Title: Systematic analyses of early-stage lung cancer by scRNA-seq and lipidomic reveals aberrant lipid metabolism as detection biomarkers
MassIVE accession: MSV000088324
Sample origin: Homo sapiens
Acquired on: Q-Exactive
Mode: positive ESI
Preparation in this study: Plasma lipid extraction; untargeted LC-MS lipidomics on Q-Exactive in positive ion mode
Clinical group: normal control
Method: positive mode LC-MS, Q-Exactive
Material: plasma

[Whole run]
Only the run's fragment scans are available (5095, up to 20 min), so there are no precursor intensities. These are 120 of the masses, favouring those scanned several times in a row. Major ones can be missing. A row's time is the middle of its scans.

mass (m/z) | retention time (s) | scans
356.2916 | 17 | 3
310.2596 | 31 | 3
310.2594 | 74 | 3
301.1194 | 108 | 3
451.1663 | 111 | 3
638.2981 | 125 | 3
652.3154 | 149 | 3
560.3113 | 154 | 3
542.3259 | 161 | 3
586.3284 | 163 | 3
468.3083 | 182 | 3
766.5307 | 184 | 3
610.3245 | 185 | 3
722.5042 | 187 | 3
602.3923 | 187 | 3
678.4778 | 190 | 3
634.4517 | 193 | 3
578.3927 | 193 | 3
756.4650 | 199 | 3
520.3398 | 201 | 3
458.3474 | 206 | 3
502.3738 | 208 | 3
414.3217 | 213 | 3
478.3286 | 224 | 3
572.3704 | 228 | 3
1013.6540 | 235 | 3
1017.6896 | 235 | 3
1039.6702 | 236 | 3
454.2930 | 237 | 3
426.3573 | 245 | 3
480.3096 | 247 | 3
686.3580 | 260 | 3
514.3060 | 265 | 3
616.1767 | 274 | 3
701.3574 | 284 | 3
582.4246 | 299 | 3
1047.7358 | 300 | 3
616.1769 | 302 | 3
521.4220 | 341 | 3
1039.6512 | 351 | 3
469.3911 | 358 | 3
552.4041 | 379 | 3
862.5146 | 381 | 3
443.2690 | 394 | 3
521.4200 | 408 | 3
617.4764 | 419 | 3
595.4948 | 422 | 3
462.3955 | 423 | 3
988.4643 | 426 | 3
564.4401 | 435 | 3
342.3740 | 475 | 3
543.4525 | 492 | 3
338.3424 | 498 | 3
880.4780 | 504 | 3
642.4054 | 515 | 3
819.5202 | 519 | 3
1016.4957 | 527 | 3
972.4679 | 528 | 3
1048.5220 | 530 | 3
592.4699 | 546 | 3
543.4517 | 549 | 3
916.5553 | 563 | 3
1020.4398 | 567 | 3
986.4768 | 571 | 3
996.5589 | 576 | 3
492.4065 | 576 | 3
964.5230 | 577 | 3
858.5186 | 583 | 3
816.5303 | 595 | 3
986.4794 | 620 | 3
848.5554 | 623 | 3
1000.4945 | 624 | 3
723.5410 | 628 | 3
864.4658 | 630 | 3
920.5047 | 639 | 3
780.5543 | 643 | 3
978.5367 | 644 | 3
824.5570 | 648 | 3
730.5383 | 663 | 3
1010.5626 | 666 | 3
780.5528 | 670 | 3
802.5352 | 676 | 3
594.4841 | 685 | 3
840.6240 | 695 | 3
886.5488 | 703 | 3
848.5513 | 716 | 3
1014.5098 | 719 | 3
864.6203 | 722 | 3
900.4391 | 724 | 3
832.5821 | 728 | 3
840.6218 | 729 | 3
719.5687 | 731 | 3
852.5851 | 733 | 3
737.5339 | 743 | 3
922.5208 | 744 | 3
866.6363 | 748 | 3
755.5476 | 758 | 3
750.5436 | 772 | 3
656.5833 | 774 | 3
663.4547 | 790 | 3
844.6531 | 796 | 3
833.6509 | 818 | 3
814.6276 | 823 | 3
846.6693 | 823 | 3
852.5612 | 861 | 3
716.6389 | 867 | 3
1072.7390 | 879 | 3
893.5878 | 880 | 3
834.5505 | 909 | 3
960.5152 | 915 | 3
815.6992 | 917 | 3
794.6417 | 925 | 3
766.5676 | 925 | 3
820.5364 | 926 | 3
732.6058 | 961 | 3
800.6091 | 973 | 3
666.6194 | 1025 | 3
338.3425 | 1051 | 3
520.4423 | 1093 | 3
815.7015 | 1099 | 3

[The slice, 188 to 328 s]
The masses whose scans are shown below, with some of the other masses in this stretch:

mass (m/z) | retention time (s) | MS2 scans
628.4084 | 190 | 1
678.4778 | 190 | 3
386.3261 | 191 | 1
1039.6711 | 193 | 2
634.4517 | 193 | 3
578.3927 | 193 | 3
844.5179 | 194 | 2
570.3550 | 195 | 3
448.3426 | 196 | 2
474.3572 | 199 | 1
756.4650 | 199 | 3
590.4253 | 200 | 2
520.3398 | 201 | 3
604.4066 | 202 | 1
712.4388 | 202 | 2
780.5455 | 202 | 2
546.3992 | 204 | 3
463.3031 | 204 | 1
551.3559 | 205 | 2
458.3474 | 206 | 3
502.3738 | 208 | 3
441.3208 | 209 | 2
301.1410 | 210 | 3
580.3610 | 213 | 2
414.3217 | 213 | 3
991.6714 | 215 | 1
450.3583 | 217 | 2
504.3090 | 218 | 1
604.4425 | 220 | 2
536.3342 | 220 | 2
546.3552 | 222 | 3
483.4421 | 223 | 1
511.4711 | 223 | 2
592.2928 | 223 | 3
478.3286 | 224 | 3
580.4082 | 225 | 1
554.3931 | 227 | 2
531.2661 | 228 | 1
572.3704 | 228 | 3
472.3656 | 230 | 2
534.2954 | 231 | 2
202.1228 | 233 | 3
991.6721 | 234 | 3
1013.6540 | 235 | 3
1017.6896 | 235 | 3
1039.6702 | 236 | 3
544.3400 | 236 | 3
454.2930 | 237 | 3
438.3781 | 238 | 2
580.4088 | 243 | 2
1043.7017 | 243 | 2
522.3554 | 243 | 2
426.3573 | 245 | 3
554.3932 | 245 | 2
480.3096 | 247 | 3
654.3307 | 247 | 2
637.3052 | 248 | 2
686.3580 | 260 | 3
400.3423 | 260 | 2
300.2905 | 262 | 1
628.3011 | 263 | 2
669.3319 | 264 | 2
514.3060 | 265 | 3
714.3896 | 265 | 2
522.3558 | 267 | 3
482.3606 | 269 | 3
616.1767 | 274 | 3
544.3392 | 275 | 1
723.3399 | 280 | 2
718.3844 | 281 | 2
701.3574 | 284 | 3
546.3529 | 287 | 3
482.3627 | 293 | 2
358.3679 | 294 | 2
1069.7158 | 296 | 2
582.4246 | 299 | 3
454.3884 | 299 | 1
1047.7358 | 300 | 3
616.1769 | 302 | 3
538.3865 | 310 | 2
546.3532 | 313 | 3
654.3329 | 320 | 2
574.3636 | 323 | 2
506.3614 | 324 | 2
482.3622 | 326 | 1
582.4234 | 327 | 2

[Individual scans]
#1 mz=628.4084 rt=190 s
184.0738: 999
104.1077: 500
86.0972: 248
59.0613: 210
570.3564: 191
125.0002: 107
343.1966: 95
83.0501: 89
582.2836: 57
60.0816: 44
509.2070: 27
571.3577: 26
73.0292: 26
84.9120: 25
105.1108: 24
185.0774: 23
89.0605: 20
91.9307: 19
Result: By mass alone: 104.1077 C5H14NO+, 86.0972 C5H12N+, 59.0613 C2H7N2+. Formula: undetermined. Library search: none.

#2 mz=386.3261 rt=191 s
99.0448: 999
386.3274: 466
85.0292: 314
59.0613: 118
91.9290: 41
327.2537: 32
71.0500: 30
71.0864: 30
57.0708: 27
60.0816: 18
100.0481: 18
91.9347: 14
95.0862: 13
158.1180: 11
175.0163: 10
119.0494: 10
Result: Composition C22H44NO4+; not identified further. Estimated probability 0.99.
Peak formulas, by exact mass:
  85.0292: C4H5O2+
  99.0448: C5H7O2+
  386.3274: C22H44NO4+ (precursor)

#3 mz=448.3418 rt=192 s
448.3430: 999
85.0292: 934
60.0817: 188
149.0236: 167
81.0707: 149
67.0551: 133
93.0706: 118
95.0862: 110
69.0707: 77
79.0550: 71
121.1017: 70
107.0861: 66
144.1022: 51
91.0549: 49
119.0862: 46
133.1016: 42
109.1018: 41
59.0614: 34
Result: CAR 20:4, C27H45NO4, [M+H]+ (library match). Belongs to acylcarnitine.
Peak formulas, by exact mass:
  60.0817: C3H10N+
  67.0551: C5H7+
  69.0707: C5H9+
  79.0550: C6H7+
  81.0707: C6H9+
  85.0292: C4H5O2+
  91.0549: C7H7+
  93.0706: C7H9+
  95.0862: C7H11+
  107.0861: C8H11+
  109.1018: C8H13+
  119.0862: C9H11+
  121.1017: C9H13+
  133.1016: C10H13+
  144.1022: C7H14NO2+
  448.3430: C27H46NO4+ (precursor)

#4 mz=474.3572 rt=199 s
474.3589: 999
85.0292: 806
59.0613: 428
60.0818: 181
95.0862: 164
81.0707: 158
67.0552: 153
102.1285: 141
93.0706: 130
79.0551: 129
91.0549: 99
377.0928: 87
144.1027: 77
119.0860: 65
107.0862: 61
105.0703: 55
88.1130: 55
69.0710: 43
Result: Composition C29H48NO4+; not identified further. Estimated probability 0.98. Likely class: Fatty Acyls.
Peak formulas, by exact mass:
  60.0818: C3H10N+
  67.0552: C5H7+
  69.0710: C5H9+
  79.0551: C6H7+
  81.0707: C6H9+
  85.0292: C4H5O2+
  88.1130: C5H14N+
  91.0549: C7H7+
  93.0706: C7H9+
  95.0862: C7H11+
  102.1285: C6H16N+
  105.0703: C8H9+
  107.0862: C8H11+
  119.0860: C9H11+
  144.1027: C7H14NO2+
  474.3589: C29H48NO4+ (precursor)

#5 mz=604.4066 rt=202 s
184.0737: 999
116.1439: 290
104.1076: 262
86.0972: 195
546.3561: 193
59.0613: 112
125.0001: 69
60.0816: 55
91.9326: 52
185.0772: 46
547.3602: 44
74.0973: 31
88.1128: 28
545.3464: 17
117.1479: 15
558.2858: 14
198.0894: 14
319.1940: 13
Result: By mass alone: 116.1439 C7H18N+, 104.1076 C5H14NO+, 86.0972 C5H12N+, 60.0816 C3H10N+, 59.0613 C2H7N2+. Formula: undetermined. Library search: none.

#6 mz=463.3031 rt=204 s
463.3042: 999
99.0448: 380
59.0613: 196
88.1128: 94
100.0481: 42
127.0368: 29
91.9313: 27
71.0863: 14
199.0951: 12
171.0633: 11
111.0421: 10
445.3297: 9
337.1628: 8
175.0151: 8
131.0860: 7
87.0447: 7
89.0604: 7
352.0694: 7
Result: [M+Na]+ of C25H44O6; a weak lead is CCCCCCC(C)(C)c1ccc(OCCOCCOCCOCCOCCO)cc1 or something close to it. Another ion of the same compound would help confirm this. Estimated probability 0.51.
Peak formulas, by exact mass:
  99.0448: C5H7O2+
  127.0368: C4H8NaO3+
  463.3042: C25H44NaO6+ (precursor)

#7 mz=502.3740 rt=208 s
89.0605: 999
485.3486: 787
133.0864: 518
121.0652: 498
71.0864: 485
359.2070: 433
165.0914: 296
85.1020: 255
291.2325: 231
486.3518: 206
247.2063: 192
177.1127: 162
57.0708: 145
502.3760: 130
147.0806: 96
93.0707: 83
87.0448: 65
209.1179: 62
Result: Likely formula C27H48O7 ([M+NH4]+, ion C27H52NO7+). Estimated probability 0.97.
Peak formulas, by exact mass:
  57.0708: C4H9+
  71.0864: C5H11+
  85.1020: C6H13+
  87.0448: C4H7O2+
  93.0707: C7H9+
  121.0652: C8H9O+
  147.0806: C10H11O+
  165.0914: C10H13O2+
  209.1179: C12H17O3+
  247.2063: C17H27O+
  359.2070: C18H31O7+
  485.3486: C27H49O7+ (loss of NH3)
  502.3760: C27H52NO7+ (precursor)
Ranked candidates for C27H48O7 [M+NH4]+:
  CCCCCCC(C)(C)c1ccc(OCCOCCOCCOCCOCCOCCO)cc1 0.21
  CCCCCCCCCc1ccc(OCCOCCOCCOCCOCCOCCO)cc1 0.14
  other 0.65

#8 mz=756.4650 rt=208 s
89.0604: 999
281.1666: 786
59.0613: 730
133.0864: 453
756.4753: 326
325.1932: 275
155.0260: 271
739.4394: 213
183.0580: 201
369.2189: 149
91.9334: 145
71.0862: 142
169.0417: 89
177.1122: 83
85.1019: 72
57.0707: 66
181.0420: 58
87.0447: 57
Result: Neutral losses: NH3 to 739.4394. By mass alone: 89.0604 C4H9O2+, 87.0447 C4H7O2+, 85.1019 C6H13+, 71.0862 C5H11+, 59.0613 C2H7N2+, 57.0707 C4H9+. Tentative formulas, best first: C38H66N3O12+ 0.37. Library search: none.

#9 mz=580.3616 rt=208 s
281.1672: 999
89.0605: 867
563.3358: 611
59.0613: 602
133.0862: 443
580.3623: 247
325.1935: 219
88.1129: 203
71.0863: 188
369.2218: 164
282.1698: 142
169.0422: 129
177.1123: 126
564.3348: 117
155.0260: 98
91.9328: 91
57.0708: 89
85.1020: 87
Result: Tentative composition C29H55ClNO8+. Estimated probability 0.64.
Peak formulas, by exact mass:
  57.0708: C4H9+
  71.0863: C5H11+
  85.1020: C6H13+
  155.0260: C8H8ClO+
  169.0422: C9H10ClO+
  281.1672: C17H26ClO+
  563.3358: C29H52ClO8+ (loss of NH3)
  564.3348: C28H51ClNO8+ (loss of CH4)
  580.3623: C29H55ClNO8+ (precursor)

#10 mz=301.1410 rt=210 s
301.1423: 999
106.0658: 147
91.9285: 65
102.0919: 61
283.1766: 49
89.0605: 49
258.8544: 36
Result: By mass alone: 106.0658 C7H8N+, 89.0605 C4H9O2+. Formula: undetermined. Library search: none.

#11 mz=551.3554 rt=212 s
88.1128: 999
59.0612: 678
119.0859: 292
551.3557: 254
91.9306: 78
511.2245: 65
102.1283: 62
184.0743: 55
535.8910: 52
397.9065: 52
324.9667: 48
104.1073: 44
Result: Composition C29H52NaO8+; not identified further. Another ion of the same compound would help confirm this. Some main peaks are unassigned, so the spectrum may be mixed.

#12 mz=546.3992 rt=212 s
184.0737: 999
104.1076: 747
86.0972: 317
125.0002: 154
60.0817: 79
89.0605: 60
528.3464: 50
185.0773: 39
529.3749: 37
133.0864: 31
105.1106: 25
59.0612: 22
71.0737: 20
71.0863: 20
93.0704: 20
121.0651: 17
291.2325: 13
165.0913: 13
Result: By mass alone: 104.1076 C5H14NO+, 89.0605 C4H9O2+, 86.0972 C5H12N+, 60.0817 C3H10N+. Formula: undetermined. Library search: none.

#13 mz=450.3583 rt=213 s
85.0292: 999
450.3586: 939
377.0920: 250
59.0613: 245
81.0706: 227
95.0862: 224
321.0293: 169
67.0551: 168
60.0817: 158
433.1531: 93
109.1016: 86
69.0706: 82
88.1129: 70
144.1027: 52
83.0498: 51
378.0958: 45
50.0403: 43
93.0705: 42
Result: CAR 20:3, C27H47NO4, [M+H]+; acylcarnitine by its class-specific fragments. Double-bond position and branching are not determined.
Peak formulas, by exact mass:
  60.0817: C3H10N+
  67.0551: C5H7+
  69.0706: C5H9+
  81.0706: C6H9+
  83.0498: C5H7O+
  85.0292: C4H5O2+
  88.1129: C5H14N+
  93.0705: C7H9+
  95.0862: C7H11+
  109.1016: C8H13+
  144.1027: C7H14NO2+
  450.3586: C27H48NO4+ (precursor)

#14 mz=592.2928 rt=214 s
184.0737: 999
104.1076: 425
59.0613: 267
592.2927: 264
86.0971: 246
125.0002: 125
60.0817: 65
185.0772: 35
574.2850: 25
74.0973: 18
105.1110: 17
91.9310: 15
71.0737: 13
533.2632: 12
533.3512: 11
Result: By mass alone: 104.1076 C5H14NO+, 86.0971 C5H12N+, 60.0817 C3H10N+, 59.0613 C2H7N2+. Formula: undetermined. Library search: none.

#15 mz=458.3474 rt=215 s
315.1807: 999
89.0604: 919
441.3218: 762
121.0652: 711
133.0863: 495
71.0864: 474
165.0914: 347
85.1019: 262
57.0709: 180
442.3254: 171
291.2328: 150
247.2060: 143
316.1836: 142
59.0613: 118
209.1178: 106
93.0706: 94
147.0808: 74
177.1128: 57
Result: Appears at about the same time as scan 6, and together they fit one molecule, C25H44O6, as [M+Na]+ there and [M+NH4]+ here. So this ion is probably C25H48NO6+.
Peak formulas, by exact mass:
  57.0709: C4H9+
  71.0864: C5H11+
  85.1019: C6H13+
  93.0706: C7H9+
  121.0652: C8H9O+
  147.0808: C10H11O+
  165.0914: C10H13O2+
  209.1178: C12H17O3+
  247.2060: C17H27O+
  315.1807: C16H27O6+
  441.3218: C25H45O6+ (loss of NH3)
Ranked candidates for C25H44O6 [M+NH4]+:
  CCCCCCC(C)(C)c1ccc(OCCOCCOCCOCCOCCO)cc1 0.28
  CCCCCCCCCc1ccc(OCCOCCOCCOCCOCCO)cc1 0.14
  other 0.58

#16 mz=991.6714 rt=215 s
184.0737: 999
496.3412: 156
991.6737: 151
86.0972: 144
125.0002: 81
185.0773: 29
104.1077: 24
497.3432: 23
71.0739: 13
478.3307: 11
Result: Tentative composition C48H101N2O14P2+. Estimated probability 0.73.
Peak formulas, by exact mass:
  86.0972: C5H12N+
  125.0002: C2H6O4P+
  991.6737: C48H101N2O14P2+ (precursor)

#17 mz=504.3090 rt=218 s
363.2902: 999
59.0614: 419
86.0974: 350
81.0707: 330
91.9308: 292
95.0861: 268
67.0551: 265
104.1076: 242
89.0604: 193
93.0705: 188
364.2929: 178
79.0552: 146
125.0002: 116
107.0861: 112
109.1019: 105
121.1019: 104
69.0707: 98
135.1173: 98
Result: Composition C25H47NO7P+; not identified further. Estimated probability 1.00. Likely class: Glycerophospholipids.
Peak formulas, by exact mass:
  67.0551: C5H7+
  69.0707: C5H9+
  79.0552: C6H7+
  81.0707: C6H9+
  86.0974: C5H12N+
  93.0705: C7H9+
  95.0861: C7H11+
  104.1076: C5H14NO+
  107.0861: C8H11+
  109.1019: C8H13+
  121.1019: C9H13+
  125.0002: C2H6O4P+
  135.1173: C10H15+
  363.2902: C23H39O3+

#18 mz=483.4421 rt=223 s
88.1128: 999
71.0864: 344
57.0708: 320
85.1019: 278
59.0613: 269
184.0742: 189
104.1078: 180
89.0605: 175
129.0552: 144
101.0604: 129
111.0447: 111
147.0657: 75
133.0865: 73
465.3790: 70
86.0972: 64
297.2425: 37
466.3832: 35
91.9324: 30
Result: Composition C30H59O4+; not identified further. A better scan would help confirm this.

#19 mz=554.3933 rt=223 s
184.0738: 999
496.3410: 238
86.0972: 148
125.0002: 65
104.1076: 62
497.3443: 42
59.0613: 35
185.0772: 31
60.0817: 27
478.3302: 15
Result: Likely formula C26H53N2O7P ([M+NH4]+, ion C26H57N3O7P+). Estimated probability 0.71.
Peak formulas, by exact mass:
  86.0972: C5H12N+
  104.1076: C5H14NO+
  125.0002: C2H6O4P+
  496.3410: C24H51NO7P+ (loss of C2H6N2)

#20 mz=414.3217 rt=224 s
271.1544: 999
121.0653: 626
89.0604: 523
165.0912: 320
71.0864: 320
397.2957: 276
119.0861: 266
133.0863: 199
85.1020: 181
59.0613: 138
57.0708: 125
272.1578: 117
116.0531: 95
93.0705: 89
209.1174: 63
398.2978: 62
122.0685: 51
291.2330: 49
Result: [M+NH4]+ of C23H40O5; a weak lead is nonoxynol 4, CCCCCCCCCc1ccc(OCCOCCOCCOCCO)cc1 or something close to it. Estimated probability 0.51.
Peak formulas, by exact mass:
  57.0708: C4H9+
  71.0864: C5H11+
  85.1020: C6H13+
  93.0705: C7H9+
  119.0861: C9H11+
  121.0653: C8H9O+
  165.0912: C10H13O2+
  209.1174: C12H17O3+
  271.1544: C14H23O5+
  397.2957: C23H41O5+ (loss of NH3)

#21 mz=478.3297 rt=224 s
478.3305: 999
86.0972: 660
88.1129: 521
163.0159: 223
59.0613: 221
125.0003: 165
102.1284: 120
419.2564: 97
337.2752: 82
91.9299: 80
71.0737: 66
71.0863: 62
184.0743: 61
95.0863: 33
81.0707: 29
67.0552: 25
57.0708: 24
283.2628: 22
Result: Likely the lipid LPC 16:0 (C24H50NO7P, [M+H-H2O]+). Estimated probability 0.74.
Peak formulas, by exact mass:
  71.0863: C5H11+
  81.0707: C6H9+
  86.0972: C5H12N+
  88.1129: C5H14N+
  95.0863: C7H11+
  102.1284: C6H16N+
  125.0003: C2H6O4P+
  163.0159: C5H8O4P+
  337.2752: C21H37O3+
  419.2564: C21H40O6P+ (loss of C3H9N)
  478.3305: C24H49NO6P+ (precursor)

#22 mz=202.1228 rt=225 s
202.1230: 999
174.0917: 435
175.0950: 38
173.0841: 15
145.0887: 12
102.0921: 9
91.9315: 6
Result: [M+H]+ of C13H15NO; best candidate, uncertain: 6-ethoxy-2,4-dimethylquinoline, CCOc1ccc2nc(C)cc(C)c2c1. Estimated probability 0.67.
Peak formulas, by exact mass:
  174.0917: C11H12NO+ (loss of C2H4)
  202.1230: C13H16NO+ (precursor)
Ranked candidates for C13H15NO [M+H]+:
  6-ethoxy-2,4-dimethylquinoline, CCOc1ccc2nc(C)cc(C)c2c1 0.67
  other 0.33

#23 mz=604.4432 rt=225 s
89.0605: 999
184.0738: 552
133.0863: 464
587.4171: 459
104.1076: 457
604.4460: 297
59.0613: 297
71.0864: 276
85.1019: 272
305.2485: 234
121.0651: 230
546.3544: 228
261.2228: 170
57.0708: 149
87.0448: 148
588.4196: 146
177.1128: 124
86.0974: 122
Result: Neutral losses: NH3 to 587.4171. By mass alone: 104.1076 C5H14NO+, 89.0605 C4H9O2+, 87.0448 C4H7O2+, 86.0974 C5H12N+, 85.1019 C6H13+, 71.0864 C5H11+, 59.0613 C2H7N2+, 57.0708 C4H9+. Formula: undetermined. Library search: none.

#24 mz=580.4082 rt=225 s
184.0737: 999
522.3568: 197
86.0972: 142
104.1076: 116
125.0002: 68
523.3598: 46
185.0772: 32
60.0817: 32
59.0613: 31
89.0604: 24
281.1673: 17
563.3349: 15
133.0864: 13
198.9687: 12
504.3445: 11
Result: Tentative composition C28H59N3O7P+. Estimated probability 0.74.
Peak formulas, by exact mass:
  86.0972: C5H12N+
  104.1076: C5H14NO+
  125.0002: C2H6O4P+
  522.3568: C26H53NO7P+ (loss of C2H6N2)

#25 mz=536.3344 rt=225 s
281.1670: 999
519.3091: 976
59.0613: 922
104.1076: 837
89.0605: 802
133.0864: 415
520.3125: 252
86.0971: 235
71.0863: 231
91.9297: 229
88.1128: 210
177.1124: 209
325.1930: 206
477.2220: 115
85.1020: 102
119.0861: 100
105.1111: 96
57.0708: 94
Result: Neutral losses: NH3 to 519.3091. By mass alone: 119.0861 C9H11+, 104.1076 C5H14NO+, 89.0605 C4H9O2+, 88.1128 C5H14N+, 86.0971 C5H12N+, 85.1020 C6H13+, 71.0863 C5H11+, 59.0613 C2H7N2+, 57.0708 C4H9+. Formula: undetermined. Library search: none.

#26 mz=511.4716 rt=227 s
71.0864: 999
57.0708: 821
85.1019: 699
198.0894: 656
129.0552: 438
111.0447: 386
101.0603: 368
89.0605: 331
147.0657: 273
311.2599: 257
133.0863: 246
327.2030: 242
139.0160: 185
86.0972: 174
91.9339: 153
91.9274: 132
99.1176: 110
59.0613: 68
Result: By mass alone: 99.1176 C7H15+, 89.0605 C4H9O2+, 86.0972 C5H12N+, 85.1019 C6H13+, 71.0864 C5H11+, 59.0613 C2H7N2+, 57.0708 C4H9+. Formula: undetermined. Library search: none.

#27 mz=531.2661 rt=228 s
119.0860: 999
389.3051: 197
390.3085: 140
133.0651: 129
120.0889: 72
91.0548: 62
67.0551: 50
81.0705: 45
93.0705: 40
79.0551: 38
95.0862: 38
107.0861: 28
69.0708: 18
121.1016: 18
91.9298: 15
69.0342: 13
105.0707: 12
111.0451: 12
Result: By mass alone: 119.0860 C9H11+, 91.0548 C7H7+. Formula: undetermined. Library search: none.

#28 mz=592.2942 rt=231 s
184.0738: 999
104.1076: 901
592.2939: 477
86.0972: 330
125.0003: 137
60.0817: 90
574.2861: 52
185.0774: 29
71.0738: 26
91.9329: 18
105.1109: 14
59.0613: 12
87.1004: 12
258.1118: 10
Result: By mass alone: 104.1076 C5H14NO+, 86.0972 C5H12N+, 60.0817 C3H10N+. Formula: undetermined. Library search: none.

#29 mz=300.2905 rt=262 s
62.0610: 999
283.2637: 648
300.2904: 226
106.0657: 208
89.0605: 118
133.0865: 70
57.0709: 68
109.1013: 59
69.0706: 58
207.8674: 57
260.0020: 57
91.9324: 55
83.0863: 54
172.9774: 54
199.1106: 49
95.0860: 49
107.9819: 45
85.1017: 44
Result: Level 3: NAE 16:0 | C18H37NO2 | [M+H]+.
Peak formulas, by exact mass:
  57.0709: C4H9+
  62.0610: C2H8NO+
  69.0706: C5H9+
  83.0863: C6H11+
  85.1017: C6H13+
  95.0860: C7H11+
  109.1013: C8H13+
  283.2637: C18H35O2+ (loss of NH3)
  300.2904: C18H38NO2+ (precursor)

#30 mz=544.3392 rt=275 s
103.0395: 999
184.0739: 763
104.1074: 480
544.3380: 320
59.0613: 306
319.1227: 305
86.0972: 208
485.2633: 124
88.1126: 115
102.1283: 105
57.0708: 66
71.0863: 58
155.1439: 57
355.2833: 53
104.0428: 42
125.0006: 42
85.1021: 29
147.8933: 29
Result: Lipid LPC 18:1 (C26H52NO7P, [M+Na]+); chains and positions are not fixed. Another ion of the same compound would help confirm this. Estimated probability 0.91.
Peak formulas, by exact mass:
  57.0708: C4H9+
  71.0863: C5H11+
  86.0972: C5H12N+
  88.1126: C5H14N+
  102.1283: C6H16N+
  103.0395: C4H7O3+
  104.1074: C5H14NO+
  155.1439: C10H19O+
  355.2833: C19H40NaO4+
  485.2633: C23H43NaO7P+ (loss of C3H9N)
  544.3380: C26H52NNaO7P+ (precursor)

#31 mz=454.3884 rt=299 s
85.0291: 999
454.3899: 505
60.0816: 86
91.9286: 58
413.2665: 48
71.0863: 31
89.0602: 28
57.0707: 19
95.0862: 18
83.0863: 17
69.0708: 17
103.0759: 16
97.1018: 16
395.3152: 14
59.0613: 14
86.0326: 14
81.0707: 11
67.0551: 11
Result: CAR 20:1, C27H51NO4, [M+H]+; acylcarnitine by its class-specific fragments.
Peak formulas, by exact mass:
  60.0816: C3H10N+
  85.0291: C4H5O2+
  454.3899: C27H52NO4+ (precursor)

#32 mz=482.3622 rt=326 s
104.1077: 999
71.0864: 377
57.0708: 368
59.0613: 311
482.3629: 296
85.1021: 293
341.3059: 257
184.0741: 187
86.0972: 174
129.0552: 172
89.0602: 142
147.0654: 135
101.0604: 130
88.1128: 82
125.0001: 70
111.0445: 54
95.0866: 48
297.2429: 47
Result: By mass alone: 104.1077 C5H14NO+, 89.0602 C4H9O2+, 88.1128 C5H14N+, 86.0972 C5H12N+, 85.1021 C6H13+, 71.0864 C5H11+, 59.0613 C2H7N2+, 57.0708 C4H9+. Formula: undetermined. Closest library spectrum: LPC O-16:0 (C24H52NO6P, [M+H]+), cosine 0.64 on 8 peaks; too weak to name it.

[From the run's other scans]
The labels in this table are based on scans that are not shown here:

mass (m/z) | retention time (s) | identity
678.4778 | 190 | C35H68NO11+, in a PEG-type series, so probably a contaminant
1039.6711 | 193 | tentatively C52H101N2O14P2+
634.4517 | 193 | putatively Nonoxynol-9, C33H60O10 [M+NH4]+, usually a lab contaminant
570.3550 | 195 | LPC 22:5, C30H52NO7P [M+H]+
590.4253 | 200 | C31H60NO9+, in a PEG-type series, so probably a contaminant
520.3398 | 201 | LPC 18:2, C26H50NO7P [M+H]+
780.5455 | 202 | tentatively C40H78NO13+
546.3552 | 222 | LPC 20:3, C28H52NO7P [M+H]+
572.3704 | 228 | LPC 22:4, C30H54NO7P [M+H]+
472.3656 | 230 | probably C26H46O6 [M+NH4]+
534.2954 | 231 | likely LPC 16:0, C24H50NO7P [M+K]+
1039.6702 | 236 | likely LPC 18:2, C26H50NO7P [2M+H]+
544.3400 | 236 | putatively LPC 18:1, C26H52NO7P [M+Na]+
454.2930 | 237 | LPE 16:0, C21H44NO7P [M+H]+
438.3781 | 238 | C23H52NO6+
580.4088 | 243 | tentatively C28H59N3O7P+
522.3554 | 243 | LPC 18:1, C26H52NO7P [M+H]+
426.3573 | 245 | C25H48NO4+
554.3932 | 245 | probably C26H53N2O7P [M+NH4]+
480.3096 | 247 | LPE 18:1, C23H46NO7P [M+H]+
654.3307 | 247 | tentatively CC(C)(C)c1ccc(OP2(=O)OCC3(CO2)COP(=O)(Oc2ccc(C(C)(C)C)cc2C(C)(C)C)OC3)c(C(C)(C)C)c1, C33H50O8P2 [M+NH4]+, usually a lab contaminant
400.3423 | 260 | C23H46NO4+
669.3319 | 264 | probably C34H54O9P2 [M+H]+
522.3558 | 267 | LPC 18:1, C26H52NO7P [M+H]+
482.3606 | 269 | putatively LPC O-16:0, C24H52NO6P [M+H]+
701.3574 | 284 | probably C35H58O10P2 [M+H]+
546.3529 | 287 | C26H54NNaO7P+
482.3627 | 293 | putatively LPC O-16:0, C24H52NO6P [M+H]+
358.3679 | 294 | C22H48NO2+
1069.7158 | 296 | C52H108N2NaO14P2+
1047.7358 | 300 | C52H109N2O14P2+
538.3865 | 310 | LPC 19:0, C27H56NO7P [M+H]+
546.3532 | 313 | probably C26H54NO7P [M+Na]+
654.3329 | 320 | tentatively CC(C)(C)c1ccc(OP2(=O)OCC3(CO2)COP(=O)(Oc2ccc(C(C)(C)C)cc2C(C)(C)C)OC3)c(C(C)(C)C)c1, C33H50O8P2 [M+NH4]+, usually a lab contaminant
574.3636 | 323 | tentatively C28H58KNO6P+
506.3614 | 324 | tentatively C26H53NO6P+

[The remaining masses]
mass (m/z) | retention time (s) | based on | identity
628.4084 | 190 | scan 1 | no label
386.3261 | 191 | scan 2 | C22H44NO4+
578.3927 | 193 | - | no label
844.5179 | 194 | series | probably an ethoxylated polymer, one of a series 44.026 Da apart in neutral mass
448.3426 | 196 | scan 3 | putatively CAR 20:4, C27H45NO4 [M+H]+
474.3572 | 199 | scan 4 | C29H48NO4+
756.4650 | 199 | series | probably an ethoxylated polymer, one of a series 44.026 Da apart in neutral mass
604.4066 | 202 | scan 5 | no label
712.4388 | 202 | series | probably an ethoxylated polymer, one of a series 44.026 Da apart in neutral mass
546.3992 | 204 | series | probably an ethoxylated polymer, one of a series 44.026 Da apart in neutral mass
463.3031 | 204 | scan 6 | tentatively CCCCCCC(C)(C)c1ccc(OCCOCCOCCOCCOCCO)cc1 or an isomer, C25H44O6 [M+Na]+, usually a lab contaminant
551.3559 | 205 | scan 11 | probably C29H52NaO8+ (the spectrum may be mixed)
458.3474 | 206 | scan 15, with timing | probably [M+NH4]+ of the molecule that gives 463.3031 (tentatively CCCCCCC(C)(C)c1ccc(OCCOCCOCCOCCOCCO)cc1 or an isomer), usually a lab contaminant
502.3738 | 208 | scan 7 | probably C27H48O7 [M+NH4]+, in a PEG-type series, so probably a contaminant
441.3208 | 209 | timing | probably [M+H]+ of the molecule that gives 463.3031 (tentatively CCCCCCC(C)(C)c1ccc(OCCOCCOCCOCCOCCO)cc1 or an isomer), usually a lab contaminant
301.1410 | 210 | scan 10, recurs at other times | no label (perhaps background, or a peak's tail)
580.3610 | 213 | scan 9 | tentatively C29H55ClNO8+, in a PEG-type series, so probably a contaminant
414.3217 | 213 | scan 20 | tentatively nonoxynol 4 or an isomer, C23H40O5 [M+NH4]+, usually a lab contaminant
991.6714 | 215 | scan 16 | tentatively C48H101N2O14P2+
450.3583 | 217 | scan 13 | CAR 20:3, C27H47NO4 [M+H]+
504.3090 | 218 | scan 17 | C25H47NO7P+
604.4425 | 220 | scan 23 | no label
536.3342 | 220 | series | probably an ethoxylated polymer, one of a series 44.026 Da apart in neutral mass
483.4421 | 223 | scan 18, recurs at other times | probably C30H59O4+ (perhaps background, or a peak's tail)
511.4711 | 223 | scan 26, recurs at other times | no label (perhaps background, or a peak's tail)
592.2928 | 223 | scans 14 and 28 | no label
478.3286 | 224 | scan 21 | likely LPC 16:0, C24H50NO7P [M+H-H2O]+
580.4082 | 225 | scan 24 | tentatively C28H59N3O7P+
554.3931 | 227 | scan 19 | probably C26H53N2O7P [M+NH4]+
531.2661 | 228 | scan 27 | no label
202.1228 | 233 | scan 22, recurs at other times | tentatively 6-ethoxy-2,4-dimethylquinoline, C13H15NO [M+H]+ (perhaps background, or a peak's tail)
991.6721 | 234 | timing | probably [2M+H]+ of the molecule that gives 534.2954 (likely LPC 16:0)
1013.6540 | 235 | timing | probably [2M+Na]+ of the molecule that gives 534.2954 (likely LPC 16:0)
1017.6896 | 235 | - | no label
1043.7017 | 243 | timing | probably [2M+H]+ of the molecule that gives 522.3554 (LPC 18:1)
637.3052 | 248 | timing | probably [M+H]+ of the molecule that gives 654.3307 (C33H50O8P2), usually a lab contaminant
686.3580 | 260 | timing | probably [M+NH4]+ of the molecule that gives 669.3319 (C34H54O9P2)
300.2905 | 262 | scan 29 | NAE 16:0, C18H37NO2 [M+H]+
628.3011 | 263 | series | probably an ethoxylated polymer, one of a series 44.026 Da apart in neutral mass
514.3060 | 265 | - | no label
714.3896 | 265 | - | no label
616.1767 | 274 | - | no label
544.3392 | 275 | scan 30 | likely LPC 18:1, C26H52NO7P [M+Na]+
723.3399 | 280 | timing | probably [M+Na]+ of the molecule that gives 701.3574 (C35H58O10P2)
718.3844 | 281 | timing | probably [M+NH4]+ of the molecule that gives 701.3574 (C35H58O10P2)
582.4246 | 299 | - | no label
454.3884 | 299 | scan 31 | CAR 20:1, C27H51NO4 [M+H]+
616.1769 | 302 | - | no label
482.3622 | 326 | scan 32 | no label
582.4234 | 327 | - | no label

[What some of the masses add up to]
- At 204 s, 3 masses probably come from one molecule, tentatively CCCCCCC(C)(C)c1ccc(OCCOCCOCCOCCOCCO)cc1 or an isomer (C25H44O6), usually a lab contaminant: 463.3031 [M+Na]+, 441.3208 [M+H]+ and 458.3474 [M+NH4]+.
- At 231 s, 3 masses probably come from one molecule, likely LPC 16:0 (C24H50NO7P): 534.2954 [M+K]+, 991.6721 [2M+H]+ and 1013.6540 [2M+Na]+.
- At 243 s, 2 masses probably come from one molecule, LPC 18:1 (C26H52NO7P): 522.3554 [M+H]+ and 1043.7017 [2M+H]+.
- At 247 s, 2 masses probably come from one molecule, tentatively CC(C)(C)c1ccc(OP2(=O)OCC3(CO2)COP(=O)(Oc2ccc(C(C)(C)C)cc2C(C)(C)C)OC3)c(C(C)(C)C)c1 (C33H50O8P2), usually a lab contaminant: 654.3307 [M+NH4]+ and 637.3052 [M+H]+.
- At 264 s, 2 masses probably come from one molecule, C34H54O9P2: 669.3319 [M+H]+ and 686.3580 [M+NH4]+.
- At 284 s, 3 masses probably come from one molecule, C35H58O10P2: 701.3574 [M+H]+, 723.3399 [M+Na]+ and 718.3844 [M+NH4]+.